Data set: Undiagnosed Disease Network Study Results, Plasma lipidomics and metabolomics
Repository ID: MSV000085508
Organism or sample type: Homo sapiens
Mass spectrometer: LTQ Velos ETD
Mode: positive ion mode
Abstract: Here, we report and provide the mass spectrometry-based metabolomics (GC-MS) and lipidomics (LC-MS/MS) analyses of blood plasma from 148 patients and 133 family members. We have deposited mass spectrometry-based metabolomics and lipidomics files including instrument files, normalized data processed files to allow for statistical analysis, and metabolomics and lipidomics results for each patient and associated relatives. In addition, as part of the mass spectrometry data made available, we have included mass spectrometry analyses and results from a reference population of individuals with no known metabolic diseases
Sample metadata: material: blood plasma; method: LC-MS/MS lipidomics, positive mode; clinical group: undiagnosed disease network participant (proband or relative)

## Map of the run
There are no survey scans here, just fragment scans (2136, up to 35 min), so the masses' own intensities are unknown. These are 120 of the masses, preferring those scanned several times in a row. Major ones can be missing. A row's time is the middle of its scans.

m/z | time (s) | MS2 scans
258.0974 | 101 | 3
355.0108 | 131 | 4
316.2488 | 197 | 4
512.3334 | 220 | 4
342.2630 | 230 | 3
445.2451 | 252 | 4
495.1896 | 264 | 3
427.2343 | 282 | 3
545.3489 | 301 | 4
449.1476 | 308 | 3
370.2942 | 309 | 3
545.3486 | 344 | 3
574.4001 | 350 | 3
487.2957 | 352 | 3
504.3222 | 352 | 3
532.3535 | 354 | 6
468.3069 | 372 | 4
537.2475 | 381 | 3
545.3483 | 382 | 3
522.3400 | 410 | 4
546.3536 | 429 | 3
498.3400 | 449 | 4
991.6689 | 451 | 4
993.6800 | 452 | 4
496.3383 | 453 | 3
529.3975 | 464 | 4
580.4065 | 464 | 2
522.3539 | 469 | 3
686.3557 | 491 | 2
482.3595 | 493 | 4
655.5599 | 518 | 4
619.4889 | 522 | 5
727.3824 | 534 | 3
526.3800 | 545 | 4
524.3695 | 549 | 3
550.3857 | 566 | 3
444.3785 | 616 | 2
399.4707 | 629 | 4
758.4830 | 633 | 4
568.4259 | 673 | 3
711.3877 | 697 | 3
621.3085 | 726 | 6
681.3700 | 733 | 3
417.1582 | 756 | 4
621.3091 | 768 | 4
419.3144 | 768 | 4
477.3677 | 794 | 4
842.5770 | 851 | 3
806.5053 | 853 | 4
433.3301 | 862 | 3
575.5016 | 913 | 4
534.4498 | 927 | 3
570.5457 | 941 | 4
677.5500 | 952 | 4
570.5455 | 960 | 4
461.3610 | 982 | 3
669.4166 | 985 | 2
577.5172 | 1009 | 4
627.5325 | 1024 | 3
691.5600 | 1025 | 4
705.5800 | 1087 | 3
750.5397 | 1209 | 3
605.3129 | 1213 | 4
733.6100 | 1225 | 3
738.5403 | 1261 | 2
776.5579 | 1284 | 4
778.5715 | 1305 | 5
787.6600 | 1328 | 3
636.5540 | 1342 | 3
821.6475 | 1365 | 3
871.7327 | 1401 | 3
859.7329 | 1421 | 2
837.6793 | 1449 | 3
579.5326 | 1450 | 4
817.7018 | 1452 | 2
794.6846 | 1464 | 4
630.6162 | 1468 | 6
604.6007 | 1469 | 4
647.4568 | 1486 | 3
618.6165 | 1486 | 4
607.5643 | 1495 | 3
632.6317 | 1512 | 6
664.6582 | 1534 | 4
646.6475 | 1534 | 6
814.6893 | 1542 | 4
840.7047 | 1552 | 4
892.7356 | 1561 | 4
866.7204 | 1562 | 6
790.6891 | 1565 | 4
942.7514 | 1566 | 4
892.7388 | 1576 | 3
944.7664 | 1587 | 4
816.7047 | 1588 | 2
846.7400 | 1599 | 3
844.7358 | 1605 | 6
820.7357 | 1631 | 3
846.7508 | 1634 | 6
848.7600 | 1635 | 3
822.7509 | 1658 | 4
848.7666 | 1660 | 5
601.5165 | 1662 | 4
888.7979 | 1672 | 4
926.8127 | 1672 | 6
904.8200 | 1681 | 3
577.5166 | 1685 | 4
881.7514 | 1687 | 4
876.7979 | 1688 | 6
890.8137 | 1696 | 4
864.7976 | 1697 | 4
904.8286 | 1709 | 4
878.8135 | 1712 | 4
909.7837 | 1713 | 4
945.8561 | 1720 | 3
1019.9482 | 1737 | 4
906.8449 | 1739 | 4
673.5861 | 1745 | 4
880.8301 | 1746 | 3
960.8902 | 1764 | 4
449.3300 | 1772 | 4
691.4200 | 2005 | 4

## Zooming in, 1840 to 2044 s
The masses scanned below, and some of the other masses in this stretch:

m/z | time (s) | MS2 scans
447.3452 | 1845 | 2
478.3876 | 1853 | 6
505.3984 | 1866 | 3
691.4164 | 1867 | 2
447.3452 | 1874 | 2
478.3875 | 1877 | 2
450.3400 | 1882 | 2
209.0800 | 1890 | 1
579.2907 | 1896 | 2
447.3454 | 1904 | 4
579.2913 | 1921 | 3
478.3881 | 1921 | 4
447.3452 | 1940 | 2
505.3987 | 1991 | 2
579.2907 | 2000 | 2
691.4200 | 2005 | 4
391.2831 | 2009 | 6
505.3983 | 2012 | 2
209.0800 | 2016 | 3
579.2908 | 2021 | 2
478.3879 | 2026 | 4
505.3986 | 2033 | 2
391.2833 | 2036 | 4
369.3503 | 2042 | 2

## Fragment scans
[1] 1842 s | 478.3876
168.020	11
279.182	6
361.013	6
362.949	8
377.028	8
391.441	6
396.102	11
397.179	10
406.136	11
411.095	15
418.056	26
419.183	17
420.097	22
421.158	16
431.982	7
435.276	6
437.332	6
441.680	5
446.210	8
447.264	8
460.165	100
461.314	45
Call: Tentative composition C29H52NO4+. A better scan would help confirm this. Much of the strong signal is not assigned to this ion.

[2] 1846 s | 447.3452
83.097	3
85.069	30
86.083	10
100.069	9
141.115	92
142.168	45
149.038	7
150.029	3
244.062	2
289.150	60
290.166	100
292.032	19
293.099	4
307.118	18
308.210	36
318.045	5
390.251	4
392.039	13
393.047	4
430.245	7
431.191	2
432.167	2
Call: Tentative composition C28H47O4+. A better scan would help confirm this. Much of the strong signal is not assigned to this ion.

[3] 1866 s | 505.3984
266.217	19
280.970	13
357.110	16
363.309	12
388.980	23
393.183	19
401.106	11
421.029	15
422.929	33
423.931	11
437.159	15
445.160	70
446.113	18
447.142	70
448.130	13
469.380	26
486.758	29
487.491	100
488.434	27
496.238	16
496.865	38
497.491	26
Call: Tentative composition C30H53N2O4+. A better scan would help confirm this.

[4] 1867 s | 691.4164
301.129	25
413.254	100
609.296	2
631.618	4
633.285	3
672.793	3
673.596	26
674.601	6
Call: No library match. Candidate ion formulas, none certain: C42H59O8+, score 0.11.

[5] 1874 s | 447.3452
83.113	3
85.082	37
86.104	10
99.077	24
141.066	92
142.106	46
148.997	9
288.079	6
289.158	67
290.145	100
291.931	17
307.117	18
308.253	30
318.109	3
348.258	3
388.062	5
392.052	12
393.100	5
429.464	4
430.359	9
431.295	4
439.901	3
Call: Tentative composition C28H47O4+. A better scan would help confirm this. Much of the strong signal is not assigned to this ion.

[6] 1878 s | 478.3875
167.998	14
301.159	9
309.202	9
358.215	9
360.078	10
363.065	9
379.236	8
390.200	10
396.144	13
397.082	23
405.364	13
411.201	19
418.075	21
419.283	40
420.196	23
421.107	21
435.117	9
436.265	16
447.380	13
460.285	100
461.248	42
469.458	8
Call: Tentative composition C29H52NO4+. Much of the strong signal is not assigned to this ion.

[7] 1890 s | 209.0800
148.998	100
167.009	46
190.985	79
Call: Ion formula C11H13O4+; adduct and structure open. A better scan would help confirm this. Much of the strong signal is not assigned to this ion.

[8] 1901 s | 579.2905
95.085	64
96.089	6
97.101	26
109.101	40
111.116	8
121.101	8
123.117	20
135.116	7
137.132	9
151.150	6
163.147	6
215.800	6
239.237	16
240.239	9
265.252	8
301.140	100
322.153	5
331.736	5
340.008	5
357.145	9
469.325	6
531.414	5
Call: Tentative composition C32H44NaO8+. Estimated probability 0.59.
Peak assignments:
  m/z 95.085 C7H11+
  m/z 97.101 C7H13+
  m/z 109.101 C8H13+
  m/z 111.116 C8H15+
  m/z 121.101 C9H13+
  m/z 123.117 C9H15+
  m/z 135.116 C10H15+
  m/z 137.132 C10H17+
  m/z 163.147 C12H19+
  m/z 239.237 C16H31O+
  m/z 265.252 C18H33O+
  m/z 301.140 C16H22NaO4+
  m/z 357.145 C22H22NaO3+

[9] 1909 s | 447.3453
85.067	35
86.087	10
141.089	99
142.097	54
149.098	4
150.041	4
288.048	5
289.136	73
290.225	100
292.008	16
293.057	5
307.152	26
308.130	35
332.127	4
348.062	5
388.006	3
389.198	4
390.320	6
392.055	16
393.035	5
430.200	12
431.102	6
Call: Ion formula C28H47O4+; adduct and structure open. A better scan would help confirm this. Much of the strong signal is not assigned to this ion.

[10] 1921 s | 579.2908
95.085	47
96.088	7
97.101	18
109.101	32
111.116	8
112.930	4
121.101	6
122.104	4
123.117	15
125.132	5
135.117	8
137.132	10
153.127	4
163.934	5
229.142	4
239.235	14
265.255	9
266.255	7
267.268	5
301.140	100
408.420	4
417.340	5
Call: Tentative composition C32H44NaO8+. Estimated probability 0.59.
Peak assignments:
  m/z 95.085 C7H11+
  m/z 97.101 C7H13+
  m/z 109.101 C8H13+
  m/z 111.116 C8H15+
  m/z 121.101 C9H13+
  m/z 123.117 C9H15+
  m/z 125.132 C9H17+
  m/z 135.117 C10H15+
  m/z 137.132 C10H17+
  m/z 153.127 C10H17O+
  m/z 239.235 C16H31O+
  m/z 267.268 C18H35O+
  m/z 301.140 C16H22NaO4+

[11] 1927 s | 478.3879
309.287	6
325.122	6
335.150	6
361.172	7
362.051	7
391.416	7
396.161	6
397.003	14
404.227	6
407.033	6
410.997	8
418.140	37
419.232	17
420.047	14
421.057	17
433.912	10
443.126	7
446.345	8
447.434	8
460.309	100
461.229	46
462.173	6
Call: Tentative composition C29H52NO4+. Much of the strong signal is not assigned to this ion.

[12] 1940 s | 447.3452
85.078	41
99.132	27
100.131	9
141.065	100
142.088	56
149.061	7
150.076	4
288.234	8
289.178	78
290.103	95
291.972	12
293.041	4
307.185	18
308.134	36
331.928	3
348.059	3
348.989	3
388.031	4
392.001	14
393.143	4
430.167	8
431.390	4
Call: Tentative composition C28H47O4+. Much of the strong signal is not assigned to this ion.

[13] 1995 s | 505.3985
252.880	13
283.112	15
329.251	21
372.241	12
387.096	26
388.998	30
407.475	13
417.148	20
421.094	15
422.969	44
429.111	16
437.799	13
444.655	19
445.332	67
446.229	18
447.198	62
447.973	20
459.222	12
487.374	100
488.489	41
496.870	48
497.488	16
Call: Tentative composition C30H53N2O4+. A better scan would help confirm this.

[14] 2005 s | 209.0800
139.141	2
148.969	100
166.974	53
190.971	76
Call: Tentative composition C11H13O4+. A better scan would help confirm this. Much of the strong signal is not assigned to this ion.

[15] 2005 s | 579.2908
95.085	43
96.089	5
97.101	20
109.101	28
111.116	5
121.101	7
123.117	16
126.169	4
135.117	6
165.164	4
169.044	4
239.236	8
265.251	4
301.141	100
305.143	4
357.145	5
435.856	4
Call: Tentative composition C32H44NaO8+. Estimated probability 0.59.
Peak assignments:
  m/z 95.085 C7H11+
  m/z 97.101 C7H13+
  m/z 109.101 C8H13+
  m/z 111.116 C8H15+
  m/z 121.101 C9H13+
  m/z 123.117 C9H15+
  m/z 135.117 C10H15+
  m/z 165.164 C12H21+
  m/z 239.236 C16H31O+
  m/z 301.141 C16H22NaO4+
  m/z 357.145 C22H22NaO3+

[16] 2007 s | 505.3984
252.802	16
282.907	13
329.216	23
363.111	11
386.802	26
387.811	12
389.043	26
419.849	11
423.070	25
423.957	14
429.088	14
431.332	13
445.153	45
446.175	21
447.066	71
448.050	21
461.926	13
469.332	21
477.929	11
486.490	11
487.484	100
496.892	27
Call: Tentative composition C30H53N2O4+. A better scan would help confirm this.

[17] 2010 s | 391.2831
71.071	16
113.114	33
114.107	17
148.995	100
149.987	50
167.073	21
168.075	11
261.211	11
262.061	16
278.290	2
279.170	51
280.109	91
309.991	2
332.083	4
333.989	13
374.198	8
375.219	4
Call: Ion formula C24H39O4+; adduct and structure open. A better scan would help confirm this. Much of the strong signal is not assigned to this ion.

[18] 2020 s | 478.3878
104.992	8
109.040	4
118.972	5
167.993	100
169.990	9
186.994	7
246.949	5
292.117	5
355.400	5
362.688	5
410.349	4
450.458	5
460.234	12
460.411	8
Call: Tentative composition C29H52NO4+. A better scan would help confirm this.

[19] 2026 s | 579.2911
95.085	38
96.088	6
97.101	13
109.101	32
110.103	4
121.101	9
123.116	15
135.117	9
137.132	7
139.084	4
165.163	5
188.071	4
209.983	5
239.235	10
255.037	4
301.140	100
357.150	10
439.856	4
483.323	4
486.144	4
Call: Tentative composition C32H44NaO8+. Estimated probability 0.59.
Peak assignments:
  m/z 95.085 C7H11+
  m/z 97.101 C7H13+
  m/z 109.101 C8H13+
  m/z 121.101 C9H13+
  m/z 123.116 C9H15+
  m/z 135.117 C10H15+
  m/z 137.132 C10H17+
  m/z 165.163 C12H21+
  m/z 301.140 C16H22NaO4+
  m/z 357.150 C15H26NaO8+

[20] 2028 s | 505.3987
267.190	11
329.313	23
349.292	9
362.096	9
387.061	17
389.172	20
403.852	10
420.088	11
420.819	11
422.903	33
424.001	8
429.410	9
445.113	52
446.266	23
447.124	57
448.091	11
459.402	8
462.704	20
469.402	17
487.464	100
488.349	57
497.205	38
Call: Tentative composition C30H53N2O4+. A better scan would help confirm this. Much of the strong signal is not assigned to this ion.

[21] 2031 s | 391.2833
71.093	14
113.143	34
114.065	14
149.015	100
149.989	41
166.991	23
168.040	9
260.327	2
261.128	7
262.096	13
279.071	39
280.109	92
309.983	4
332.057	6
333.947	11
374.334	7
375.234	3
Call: Tentative composition C24H39O4+. A better scan would help confirm this. Much of the strong signal is not assigned to this ion.

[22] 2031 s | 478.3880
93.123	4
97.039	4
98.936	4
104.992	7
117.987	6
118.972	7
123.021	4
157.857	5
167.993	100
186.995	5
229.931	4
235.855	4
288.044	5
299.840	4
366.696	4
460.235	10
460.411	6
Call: Tentative composition C29H52NO4+. A better scan would help confirm this.

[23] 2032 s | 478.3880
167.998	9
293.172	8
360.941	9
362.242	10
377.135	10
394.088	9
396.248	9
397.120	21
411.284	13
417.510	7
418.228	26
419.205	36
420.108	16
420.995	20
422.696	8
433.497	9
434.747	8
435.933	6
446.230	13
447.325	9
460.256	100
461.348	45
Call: Tentative composition C29H52NO4+. Much of the strong signal is not assigned to this ion.

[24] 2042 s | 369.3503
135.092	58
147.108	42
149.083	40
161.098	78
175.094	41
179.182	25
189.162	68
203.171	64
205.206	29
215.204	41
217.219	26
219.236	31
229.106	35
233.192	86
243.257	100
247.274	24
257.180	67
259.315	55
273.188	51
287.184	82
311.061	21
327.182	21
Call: Tentative composition C27H45+. A better scan would help confirm this. Much of the strong signal is not assigned to this ion.

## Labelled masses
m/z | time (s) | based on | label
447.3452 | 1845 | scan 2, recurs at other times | tentatively C28H47O4+ (the spectrum may be mixed) (perhaps background, or a peak's tail)
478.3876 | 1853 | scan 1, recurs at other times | tentatively C29H52NO4+ (the spectrum may be mixed) (perhaps background, or a peak's tail)
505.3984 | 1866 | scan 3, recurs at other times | tentatively C30H53N2O4+ (perhaps background, or a peak's tail)
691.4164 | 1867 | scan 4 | not assigned
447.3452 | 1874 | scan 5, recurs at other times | tentatively C28H47O4+ (the spectrum may be mixed) (perhaps background, or a peak's tail)
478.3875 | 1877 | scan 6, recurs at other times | tentatively C29H52NO4+ (the spectrum may be mixed) (perhaps background, or a peak's tail)
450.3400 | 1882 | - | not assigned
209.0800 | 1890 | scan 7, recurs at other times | probably C11H13O4+ (the spectrum may be mixed) (perhaps background, or a peak's tail)
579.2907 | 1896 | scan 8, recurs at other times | tentatively C32H44NaO8+ (perhaps background, or a peak's tail)
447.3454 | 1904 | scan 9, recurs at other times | probably C28H47O4+ (the spectrum may be mixed) (perhaps background, or a peak's tail)
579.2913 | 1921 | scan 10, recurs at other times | tentatively C32H44NaO8+ (perhaps background, or a peak's tail)
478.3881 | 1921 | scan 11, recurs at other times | tentatively C29H52NO4+ (the spectrum may be mixed) (perhaps background, or a peak's tail)
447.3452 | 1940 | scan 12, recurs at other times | tentatively C28H47O4+ (the spectrum may be mixed) (perhaps background, or a peak's tail)
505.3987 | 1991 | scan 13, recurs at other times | tentatively C30H53N2O4+ (perhaps background, or a peak's tail)
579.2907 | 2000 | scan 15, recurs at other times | tentatively C32H44NaO8+ (perhaps background, or a peak's tail)
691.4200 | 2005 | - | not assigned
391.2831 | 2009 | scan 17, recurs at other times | probably C24H39O4+ (the spectrum may be mixed) (perhaps background, or a peak's tail)
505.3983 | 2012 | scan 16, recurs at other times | tentatively C30H53N2O4+ (perhaps background, or a peak's tail)
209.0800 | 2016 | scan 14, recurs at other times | tentatively C11H13O4+ (the spectrum may be mixed) (perhaps background, or a peak's tail)
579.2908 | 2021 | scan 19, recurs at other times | tentatively C32H44NaO8+ (perhaps background, or a peak's tail)
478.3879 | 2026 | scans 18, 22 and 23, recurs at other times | tentatively C29H52NO4+ (perhaps background, or a peak's tail)
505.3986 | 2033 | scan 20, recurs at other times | tentatively C30H53N2O4+ (the spectrum may be mixed) (perhaps background, or a peak's tail)
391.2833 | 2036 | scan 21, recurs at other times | tentatively C24H39O4+ (the spectrum may be mixed) (perhaps background, or a peak's tail)
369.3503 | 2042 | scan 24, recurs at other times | tentatively C27H45+ (the spectrum may be mixed) (perhaps background, or a peak's tail)